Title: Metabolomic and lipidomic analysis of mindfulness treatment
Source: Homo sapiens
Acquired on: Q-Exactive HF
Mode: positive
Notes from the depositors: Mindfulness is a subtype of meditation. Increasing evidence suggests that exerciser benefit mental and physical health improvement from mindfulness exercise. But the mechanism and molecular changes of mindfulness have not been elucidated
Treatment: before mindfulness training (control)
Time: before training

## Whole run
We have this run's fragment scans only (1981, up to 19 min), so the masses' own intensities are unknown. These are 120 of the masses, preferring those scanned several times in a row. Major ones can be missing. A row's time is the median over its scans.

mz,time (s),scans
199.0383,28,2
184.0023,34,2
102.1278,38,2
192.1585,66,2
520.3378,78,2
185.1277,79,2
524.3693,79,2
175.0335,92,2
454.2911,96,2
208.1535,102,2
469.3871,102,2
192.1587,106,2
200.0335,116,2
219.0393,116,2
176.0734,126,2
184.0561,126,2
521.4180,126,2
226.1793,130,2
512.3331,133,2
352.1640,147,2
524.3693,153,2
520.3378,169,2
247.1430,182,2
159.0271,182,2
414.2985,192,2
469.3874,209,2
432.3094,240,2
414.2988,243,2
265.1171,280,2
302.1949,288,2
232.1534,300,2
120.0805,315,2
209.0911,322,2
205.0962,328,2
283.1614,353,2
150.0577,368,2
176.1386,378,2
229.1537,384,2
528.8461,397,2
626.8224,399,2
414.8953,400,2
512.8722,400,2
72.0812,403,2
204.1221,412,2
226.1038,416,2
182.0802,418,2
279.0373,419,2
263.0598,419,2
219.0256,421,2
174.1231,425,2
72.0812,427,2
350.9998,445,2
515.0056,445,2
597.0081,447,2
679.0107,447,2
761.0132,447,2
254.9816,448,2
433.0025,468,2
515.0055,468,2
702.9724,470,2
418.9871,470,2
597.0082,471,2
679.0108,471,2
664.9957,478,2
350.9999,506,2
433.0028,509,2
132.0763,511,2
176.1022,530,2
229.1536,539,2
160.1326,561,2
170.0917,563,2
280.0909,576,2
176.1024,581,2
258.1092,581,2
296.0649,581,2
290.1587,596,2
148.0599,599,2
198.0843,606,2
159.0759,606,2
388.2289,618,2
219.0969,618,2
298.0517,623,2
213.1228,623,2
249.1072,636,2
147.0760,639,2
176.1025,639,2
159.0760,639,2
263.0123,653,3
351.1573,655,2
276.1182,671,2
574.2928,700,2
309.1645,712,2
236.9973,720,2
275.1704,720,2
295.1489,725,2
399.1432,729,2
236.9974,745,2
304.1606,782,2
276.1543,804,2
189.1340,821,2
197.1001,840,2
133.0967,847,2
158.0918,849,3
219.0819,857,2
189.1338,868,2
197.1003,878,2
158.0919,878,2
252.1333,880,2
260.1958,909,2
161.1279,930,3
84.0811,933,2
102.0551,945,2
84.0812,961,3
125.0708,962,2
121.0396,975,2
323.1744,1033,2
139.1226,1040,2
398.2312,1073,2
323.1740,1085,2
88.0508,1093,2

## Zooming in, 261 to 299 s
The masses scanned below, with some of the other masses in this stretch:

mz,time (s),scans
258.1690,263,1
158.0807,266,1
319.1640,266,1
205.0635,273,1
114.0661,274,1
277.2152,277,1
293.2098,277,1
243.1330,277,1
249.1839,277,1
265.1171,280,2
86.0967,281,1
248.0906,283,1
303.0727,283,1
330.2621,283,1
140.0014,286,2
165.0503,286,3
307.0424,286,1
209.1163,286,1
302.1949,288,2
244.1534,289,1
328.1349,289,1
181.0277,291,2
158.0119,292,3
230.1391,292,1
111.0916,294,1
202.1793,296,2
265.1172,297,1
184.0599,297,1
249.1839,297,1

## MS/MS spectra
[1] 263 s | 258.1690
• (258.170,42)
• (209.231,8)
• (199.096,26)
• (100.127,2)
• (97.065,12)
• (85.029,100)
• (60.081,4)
Lipid: CAR 6:1 (C13H23NO4, [M+H]+).
Annotated peaks:
85.029 = C4H5O2+
97.065 = C6H9O+
199.096 = C10H15O4+ loss of C3H9N
258.170 = precursor

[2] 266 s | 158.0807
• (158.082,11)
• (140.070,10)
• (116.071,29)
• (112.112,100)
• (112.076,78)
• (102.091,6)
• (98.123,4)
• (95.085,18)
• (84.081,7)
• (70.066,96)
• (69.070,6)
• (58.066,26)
Tentative composition C7H12NO3+. The call may need more than this one scan. Estimated probability 0.84.
Annotated peaks:
58.066 = C3H8N+
69.070 = C5H9+ loss of C2H3NO3
70.066 = C4H8N+ loss of C3H4O3
84.081 = C5H10N+ loss of C2H2O3
102.091 = C5H12NO+ loss of C2O2
112.076 = C6H10NO+ loss of CH2O2
116.071 = C5H10NO2+ loss of C2H2O
140.070 = C7H10NO2+ loss of H2O
158.082 = precursor

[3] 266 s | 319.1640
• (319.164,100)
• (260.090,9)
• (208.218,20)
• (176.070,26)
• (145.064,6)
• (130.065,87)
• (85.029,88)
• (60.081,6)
Likely C[N+](C)(C)CC(CC(=O)[O-])OC(=O)Cc1c[nH]c2ccccc12 (C17H22N2O4, [M+H]+). Estimated probability 0.71.
Candidates for C17H22N2O4 [M+H]+, with the chance of each:
C[N+](C)(C)CC(CC(=O)[O-])OC(=O)Cc1c[nH]c2ccccc12, p=0.71
other, p=0.29
Annotated peaks:
60.081 = C3H10N+ protonated trimethylamine
85.029 = C4H5O2+ acylcarnitine marker
130.065 = C9H8N+ indolylmethyl (quinolinium)
145.064 = C10H9O+
176.070 = C10H10NO2+ (*OC(=O)Cc1c[nH]c2ccccc12)
319.164 = precursor

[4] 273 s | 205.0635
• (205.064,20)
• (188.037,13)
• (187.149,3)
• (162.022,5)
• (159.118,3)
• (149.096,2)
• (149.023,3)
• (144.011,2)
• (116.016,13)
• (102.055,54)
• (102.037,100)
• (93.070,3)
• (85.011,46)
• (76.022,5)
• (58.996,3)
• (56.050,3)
Likely formula C7H12N2O3S ([M+H]+, ion C7H13N2O3S+). Estimated probability 0.77. Class: Carboxylic acids and derivatives.
Candidates for C7H12N2O3S [M+H]+, with the chance of each:
2-[(2-methyl-1,3-thiazolidine-4-carbonyl)amino]acetic acid, CC1NC(C(=O)NCC(=O)O)CS1, p=0.24
C=CSCC(N)C(=O)NCC(=O)O (in silico), p=0.04
other, p=0.72
Annotated peaks:
76.022 = C2H6NS+
85.011 = C4H5S+
102.037 = C4H8NS+
102.055 = C4H8NO2+
116.016 = C4H6NOS+ loss of C3H7NO2
162.022 = C5H8NO3S+ loss of C2H5N
188.037 = C7H10NO3S+ loss of NH3
205.064 = precursor

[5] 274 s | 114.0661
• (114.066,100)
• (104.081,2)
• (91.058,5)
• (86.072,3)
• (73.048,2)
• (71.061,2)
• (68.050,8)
Composition C4H8N3O+; not identified further. This scan alone may not settle the call.

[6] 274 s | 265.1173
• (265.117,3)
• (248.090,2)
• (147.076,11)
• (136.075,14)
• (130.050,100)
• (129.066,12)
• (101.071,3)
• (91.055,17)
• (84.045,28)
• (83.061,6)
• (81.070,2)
[M+H]+ of Phenylacetylglutamine (C13H16N2O4); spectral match. N=C(O)CCC(N=C(O)Cc1ccccc1)C(=O)O. Class: Carboxylic acids and derivatives.
Annotated peaks:
83.061 = C4H7N2+
84.045 = C4H6NO+
91.055 = C7H7+ benzyl/tropylium
101.071 = C4H9N2O+
129.066 = C5H9N2O2+
130.050 = C5H8NO3+ (*C(CCC(=N)O)C(=O)O)
136.075 = C8H10NO+ (*N=C(O)Cc1ccccc1)
147.076 = C5H11N2O3+
265.117 = precursor

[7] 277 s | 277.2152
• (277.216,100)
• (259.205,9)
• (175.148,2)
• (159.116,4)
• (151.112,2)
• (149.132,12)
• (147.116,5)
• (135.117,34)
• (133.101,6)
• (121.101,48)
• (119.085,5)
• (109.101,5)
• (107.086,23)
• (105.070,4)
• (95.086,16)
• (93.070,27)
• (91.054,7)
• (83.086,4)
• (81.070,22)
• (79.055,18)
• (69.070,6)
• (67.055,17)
Composition C18H29O2+; not identified further. Estimated probability 1.00. Class: Fatty Acyls.
Annotated peaks:
67.055 = C5H7+
69.070 = C5H9+
79.055 = C6H7+
81.070 = C6H9+
83.086 = C6H11+
91.054 = C7H7+
93.070 = C7H9+
95.086 = C7H11+
105.070 = C8H9+
107.086 = C8H11+
109.101 = C8H13+
119.085 = C9H11+
121.101 = C9H13+
133.101 = C10H13+
135.117 = C10H15+
147.116 = C11H15+
149.132 = C11H17+
151.112 = C10H15O+
159.116 = C12H15+
175.148 = C13H19+
259.205 = C18H27O+ loss of H2O
277.216 = precursor

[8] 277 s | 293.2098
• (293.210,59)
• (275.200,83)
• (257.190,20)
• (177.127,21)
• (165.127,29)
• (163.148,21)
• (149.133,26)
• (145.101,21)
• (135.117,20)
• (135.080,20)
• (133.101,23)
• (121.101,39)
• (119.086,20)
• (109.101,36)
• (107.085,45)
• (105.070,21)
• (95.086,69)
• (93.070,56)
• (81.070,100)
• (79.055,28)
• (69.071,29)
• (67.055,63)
Composition C18H29O3+; not identified further. Estimated probability 1.00. Class: Fatty Acyls.
Annotated peaks:
67.055 = C5H7+
69.071 = C5H9+
79.055 = C6H7+
81.070 = C6H9+
93.070 = C7H9+
95.086 = C7H11+
105.070 = C8H9+
107.085 = C8H11+
109.101 = C8H13+
119.086 = C9H11+
121.101 = C9H13+
133.101 = C10H13+
135.080 = C9H11O+
135.117 = C10H15+
145.101 = C11H13+
149.133 = C11H17+
163.148 = C12H19+
165.127 = C11H17O+
177.127 = C12H17O+
257.190 = C18H25O+ loss of 2 H2O
275.200 = C18H27O2+ loss of H2O
293.210 = precursor

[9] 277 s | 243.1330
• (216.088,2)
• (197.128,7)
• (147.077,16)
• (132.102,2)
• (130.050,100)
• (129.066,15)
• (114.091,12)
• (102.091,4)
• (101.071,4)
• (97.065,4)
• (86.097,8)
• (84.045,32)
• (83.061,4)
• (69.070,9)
Likely formula C11H18N2O4 ([M+H]+, ion C11H19N2O4+). Estimated probability 0.74. Class: Carboxylic acids and derivatives.
Annotated peaks:
69.070 = C5H9+
83.061 = C4H7N2+
84.045 = C4H6NO+
86.097 = C5H12N+
114.091 = C6H12NO+
129.066 = C5H9N2O2+
130.050 = C5H8NO3+
147.077 = C5H11N2O3+ loss of C6H8O
197.128 = C10H17N2O2+ loss of CH2O2

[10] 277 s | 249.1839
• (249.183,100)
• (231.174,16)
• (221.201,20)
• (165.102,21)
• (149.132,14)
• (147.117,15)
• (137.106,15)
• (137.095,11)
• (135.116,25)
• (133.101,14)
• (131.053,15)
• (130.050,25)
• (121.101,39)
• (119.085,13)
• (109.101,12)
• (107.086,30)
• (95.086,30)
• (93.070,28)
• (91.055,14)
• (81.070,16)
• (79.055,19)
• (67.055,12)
Composition C16H25O2+; not identified further. Estimated probability 1.00.
Annotated peaks:
67.055 = C5H7+
79.055 = C6H7+
81.070 = C6H9+
91.055 = C7H7+
93.070 = C7H9+
95.086 = C7H11+
107.086 = C8H11+
109.101 = C8H13+
119.085 = C9H11+
121.101 = C9H13+
133.101 = C10H13+
135.116 = C10H15+
147.117 = C11H15+
149.132 = C11H17+
231.174 = C16H23O+ loss of H2O
249.183 = precursor

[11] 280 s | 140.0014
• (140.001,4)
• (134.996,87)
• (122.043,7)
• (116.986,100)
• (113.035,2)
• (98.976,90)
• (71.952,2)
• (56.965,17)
Likely inorganic or metal-containing ion. Estimated probability 0.80.

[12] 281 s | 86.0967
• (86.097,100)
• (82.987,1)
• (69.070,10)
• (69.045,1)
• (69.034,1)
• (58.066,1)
Losses from the precursor: NH3 to 69.070, C2H4 to 58.066. Fragments with one fitting formula: 69.070 C5H9+, 58.066 C3H8N+.

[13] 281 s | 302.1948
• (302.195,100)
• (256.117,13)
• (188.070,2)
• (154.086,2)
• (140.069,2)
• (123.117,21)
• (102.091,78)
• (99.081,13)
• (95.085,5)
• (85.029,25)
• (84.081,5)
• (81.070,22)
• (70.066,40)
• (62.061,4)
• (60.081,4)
Composition C15H28NO5+; not identified further. Estimated probability 0.96.
Candidates for C15H27NO5 [M+H]+, with the chance of each:
CC1(C)CC(OC(=O)CCC(=O)O)CC(C)(C)N1CCO, p=0.30
other, p=0.70
Annotated peaks:
60.081 = C3H10N+
62.061 = C2H8NO+
70.066 = C4H8N+
81.070 = C6H9+
84.081 = C5H10N+
85.029 = C4H5O2+
95.085 = C7H11+
99.081 = C6H11O+
102.091 = C5H12NO+
123.117 = C9H15+
302.195 = precursor

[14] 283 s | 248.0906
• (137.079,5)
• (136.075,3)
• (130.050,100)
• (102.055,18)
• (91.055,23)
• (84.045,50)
Tentatively N-Phenylacetylglutamic acid, O=C(O)CCC(NC(=O)Cc1ccccc1)C(=O)O or a related isomer (C13H15NO5, [M+H-H2O]+). Estimated probability 0.62. Class: Carboxylic acids and derivatives.
Candidates for C13H15NO5 [M+H-H2O]+, with the chance of each:
N-Phenylacetylglutamic acid, O=C(O)CCC(NC(=O)Cc1ccccc1)C(=O)O, p=0.44
other, p=0.56
Annotated peaks:
84.045 = C4H6NO+
91.055 = C7H7+
102.055 = C4H8NO2+
130.050 = C5H8NO3+

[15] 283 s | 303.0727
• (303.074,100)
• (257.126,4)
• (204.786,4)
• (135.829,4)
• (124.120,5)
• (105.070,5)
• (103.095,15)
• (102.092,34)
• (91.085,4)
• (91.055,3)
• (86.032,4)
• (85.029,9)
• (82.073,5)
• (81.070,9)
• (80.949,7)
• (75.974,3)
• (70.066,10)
Appears at about the same time as scan 6, and together they fit one molecule, C13H16N2O4, as [M+H]+ there and [M+K]+ here. Likely Phenylacetylglutamine, NC(=O)CCC(NC(=O)Cc1ccccc1)C(=O)O (C13H16N2O4, [M+K]+). Estimated probability 0.81. Class: Carboxylic acids and derivatives. This ion alone may not settle the call.
Annotated peaks:
70.066 = C4H8N+
81.070 = C6H9+
85.029 = C4H5O2+
102.092 = C5H12NO+
105.070 = C8H9+
303.074 = precursor

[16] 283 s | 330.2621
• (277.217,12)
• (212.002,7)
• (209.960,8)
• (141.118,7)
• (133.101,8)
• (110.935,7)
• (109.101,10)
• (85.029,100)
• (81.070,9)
Tentative composition C18H36NO4+. Estimated probability 0.90.
Annotated peaks:
81.070 = C6H9+
85.029 = C4H5O2+
109.101 = C8H13+
133.101 = C10H13+
277.217 = C18H29O2+ loss of 2 H2O + NH3

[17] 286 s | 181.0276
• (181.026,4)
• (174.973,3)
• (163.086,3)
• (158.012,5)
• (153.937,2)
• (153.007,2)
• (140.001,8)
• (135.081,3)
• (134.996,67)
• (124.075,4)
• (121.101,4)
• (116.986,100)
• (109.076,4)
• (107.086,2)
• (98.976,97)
Reads as calcium adduct ion (CaC6H9N2O2+). Estimated probability 0.89.

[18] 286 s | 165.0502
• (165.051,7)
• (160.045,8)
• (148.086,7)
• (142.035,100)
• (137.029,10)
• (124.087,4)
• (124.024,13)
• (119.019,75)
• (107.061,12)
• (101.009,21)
Reads as magnesium adduct ion (MgC6H9N2O2+). Estimated probability 0.94.

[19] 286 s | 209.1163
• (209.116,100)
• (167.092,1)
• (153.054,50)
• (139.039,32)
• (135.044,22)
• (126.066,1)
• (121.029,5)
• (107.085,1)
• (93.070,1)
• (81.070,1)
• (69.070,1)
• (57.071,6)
Composition C12H17O3+; not identified further. Estimated probability 1.00.
Annotated peaks:
57.071 = C4H9+
121.029 = C7H5O2+ loss of C5H12O
135.044 = C8H7O2+ loss of C4H10O
139.039 = C7H7O3+ loss of C5H10
153.054 = C8H9O3+ loss of C4H8
209.116 = precursor

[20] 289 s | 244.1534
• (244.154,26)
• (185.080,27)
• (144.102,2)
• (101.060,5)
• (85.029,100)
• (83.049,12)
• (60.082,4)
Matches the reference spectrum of CAR 5:1: C12H22NO4, ion [M]+. Double-bond position and branching are not determined. Belongs to acylcarnitine.
Annotated peaks:
60.082 = C3H10N+
83.049 = C5H7O+
85.029 = C4H5O2+
101.060 = C5H9O2+
144.102 = C7H14NO2+
185.080 = C9H13O4+ loss of C3H9N
244.154 = precursor

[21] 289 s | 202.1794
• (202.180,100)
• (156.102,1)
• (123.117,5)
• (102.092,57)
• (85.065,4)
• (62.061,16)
Tentatively 4-Hydroxy-1-(2-hydroxyethyl)-2,2,6,6-tetramethylpiperidine, CC1(C)CC(O)CC(C)(C)N1CCO or a related isomer (C11H23NO2, [M+H]+). Estimated probability 0.53. Class: Piperidines.
Candidates for C11H23NO2 [M+H]+, with the chance of each:
4-Hydroxy-1-(2-hydroxyethyl)-2,2,6,6-tetramethylpiperidine, CC1(C)CC(O)CC(C)(C)N1CCO, p=0.39
1-(2-hydroxyethyl)-2,2,5,6-tetramethylpiperidin-4-ol, CC1C(O)CC(C)(C)N(CCO)C1C, p=0.04
1-(2-hydroxyethyl)-2,2,5,5-tetramethylpiperidin-4-ol, CC1(C)CN(CCO)C(C)(C)CC1O, p=0.04
other, p=0.53
Annotated peaks:
62.061 = C2H8NO+
85.065 = C5H9O+
102.092 = C5H12NO+
123.117 = C9H15+
202.180 = precursor

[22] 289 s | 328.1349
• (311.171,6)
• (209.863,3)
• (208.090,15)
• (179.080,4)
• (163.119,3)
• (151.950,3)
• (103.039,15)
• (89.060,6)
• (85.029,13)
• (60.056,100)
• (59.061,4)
Fragments with one fitting formula: 103.039 C4H7O3+, 89.060 C4H9O2+, 85.029 C4H5O2+.

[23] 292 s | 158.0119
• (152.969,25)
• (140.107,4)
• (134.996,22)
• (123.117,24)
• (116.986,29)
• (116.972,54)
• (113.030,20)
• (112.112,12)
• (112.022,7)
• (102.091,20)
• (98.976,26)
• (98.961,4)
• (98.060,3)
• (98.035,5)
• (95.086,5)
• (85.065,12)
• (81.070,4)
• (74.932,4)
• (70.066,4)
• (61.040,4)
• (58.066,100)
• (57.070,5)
Likely inorganic or metal-containing ion. Estimated probability 0.80.

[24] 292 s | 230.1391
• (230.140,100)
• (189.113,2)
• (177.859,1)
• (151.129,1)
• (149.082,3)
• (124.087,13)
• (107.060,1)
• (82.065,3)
Composition C12H16N5+; not identified further. Estimated probability 0.94. Class: Diazines.
Annotated peaks:
82.065 = C5H8N+
107.060 = C6H7N2+
124.087 = C6H10N3+
149.082 = C7H9N4+ loss of C5H7N
189.113 = C10H13N4+ loss of C2H3N
230.140 = precursor

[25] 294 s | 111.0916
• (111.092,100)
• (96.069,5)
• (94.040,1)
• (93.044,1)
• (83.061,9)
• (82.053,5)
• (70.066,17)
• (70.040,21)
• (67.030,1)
Tentative composition C6H11N2+. Estimated probability 0.80.
Annotated peaks:
67.030 = C3H3N2+ loss of C3H8
70.066 = C4H8N+ loss of C2H3N
83.061 = C4H7N2+ loss of C2H4
111.092 = precursor

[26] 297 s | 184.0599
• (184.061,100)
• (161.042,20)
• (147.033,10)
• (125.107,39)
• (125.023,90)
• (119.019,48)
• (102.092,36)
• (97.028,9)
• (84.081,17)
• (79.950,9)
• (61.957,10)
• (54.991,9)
Likely formula C8H9NO4 ([M+H]+, ion C8H10NO4+).

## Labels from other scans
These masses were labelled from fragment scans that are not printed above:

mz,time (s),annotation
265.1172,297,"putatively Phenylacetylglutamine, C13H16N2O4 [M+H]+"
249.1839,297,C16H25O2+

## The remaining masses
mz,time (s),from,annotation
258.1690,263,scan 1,"CAR 6:1, C13H23NO4 [M+H]+"
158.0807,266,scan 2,tentatively C7H12NO3+
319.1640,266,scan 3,"likely C[N+](C)(C)CC(CC(=O)[O-])OC(=O)Cc1c[nH]c2ccccc12, C17H22N2O4 [M+H]+"
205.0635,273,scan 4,probably C7H12N2O3S [M+H]+
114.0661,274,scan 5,probably C4H8N3O+
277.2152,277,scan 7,C18H29O2+
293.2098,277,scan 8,C18H29O3+
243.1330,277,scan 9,probably C11H18N2O4 [M+H]+
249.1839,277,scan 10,C16H25O2+
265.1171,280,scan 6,"putatively Phenylacetylglutamine, C13H16N2O4 [M+H]+"
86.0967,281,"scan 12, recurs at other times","unlabelled (perhaps background, or a peak's tail)"
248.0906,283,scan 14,"tentatively N-Phenylacetylglutamic acid or an isomer, C13H15NO5 [M+H-H2O]+"
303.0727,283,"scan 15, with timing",probably [M+K]+ of the molecule that gives 265.1171 (putatively Phenylacetylglutamine)
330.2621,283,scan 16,tentatively C18H36NO4+
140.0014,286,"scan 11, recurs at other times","probably an inorganic or metal-containing ion (perhaps background, or a peak's tail)"
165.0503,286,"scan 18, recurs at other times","probably a magnesium adduct ion (perhaps background, or a peak's tail)"
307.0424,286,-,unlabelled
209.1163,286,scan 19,C12H17O3+
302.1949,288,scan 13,C15H28NO5+
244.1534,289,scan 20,"putatively CAR 5:1, C12H22NO4 [M]+"
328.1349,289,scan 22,unlabelled
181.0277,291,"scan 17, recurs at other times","probably a calcium adduct ion (perhaps background, or a peak's tail)"
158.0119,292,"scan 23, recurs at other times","probably an inorganic or metal-containing ion (perhaps background, or a peak's tail)"
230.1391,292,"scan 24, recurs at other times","C12H16N5+ (perhaps background, or a peak's tail)"
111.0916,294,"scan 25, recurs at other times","tentatively C6H11N2+ (perhaps background, or a peak's tail)"
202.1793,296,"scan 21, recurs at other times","tentatively 4-Hydroxy-1-(2-hydroxyethyl)-2,2,6,6-tetramethylpiperidine or an isomer, C11H23NO2 [M+H]+, usually a lab contaminant (perhaps background, or a peak's tail)"
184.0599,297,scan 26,probably C8H9NO4 [M+H]+

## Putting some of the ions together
- At 280 s, 2 masses probably come from one molecule, putatively Phenylacetylglutamine (C13H16N2O4): 265.1171 [M+H]+ and 303.0727 [M+K]+.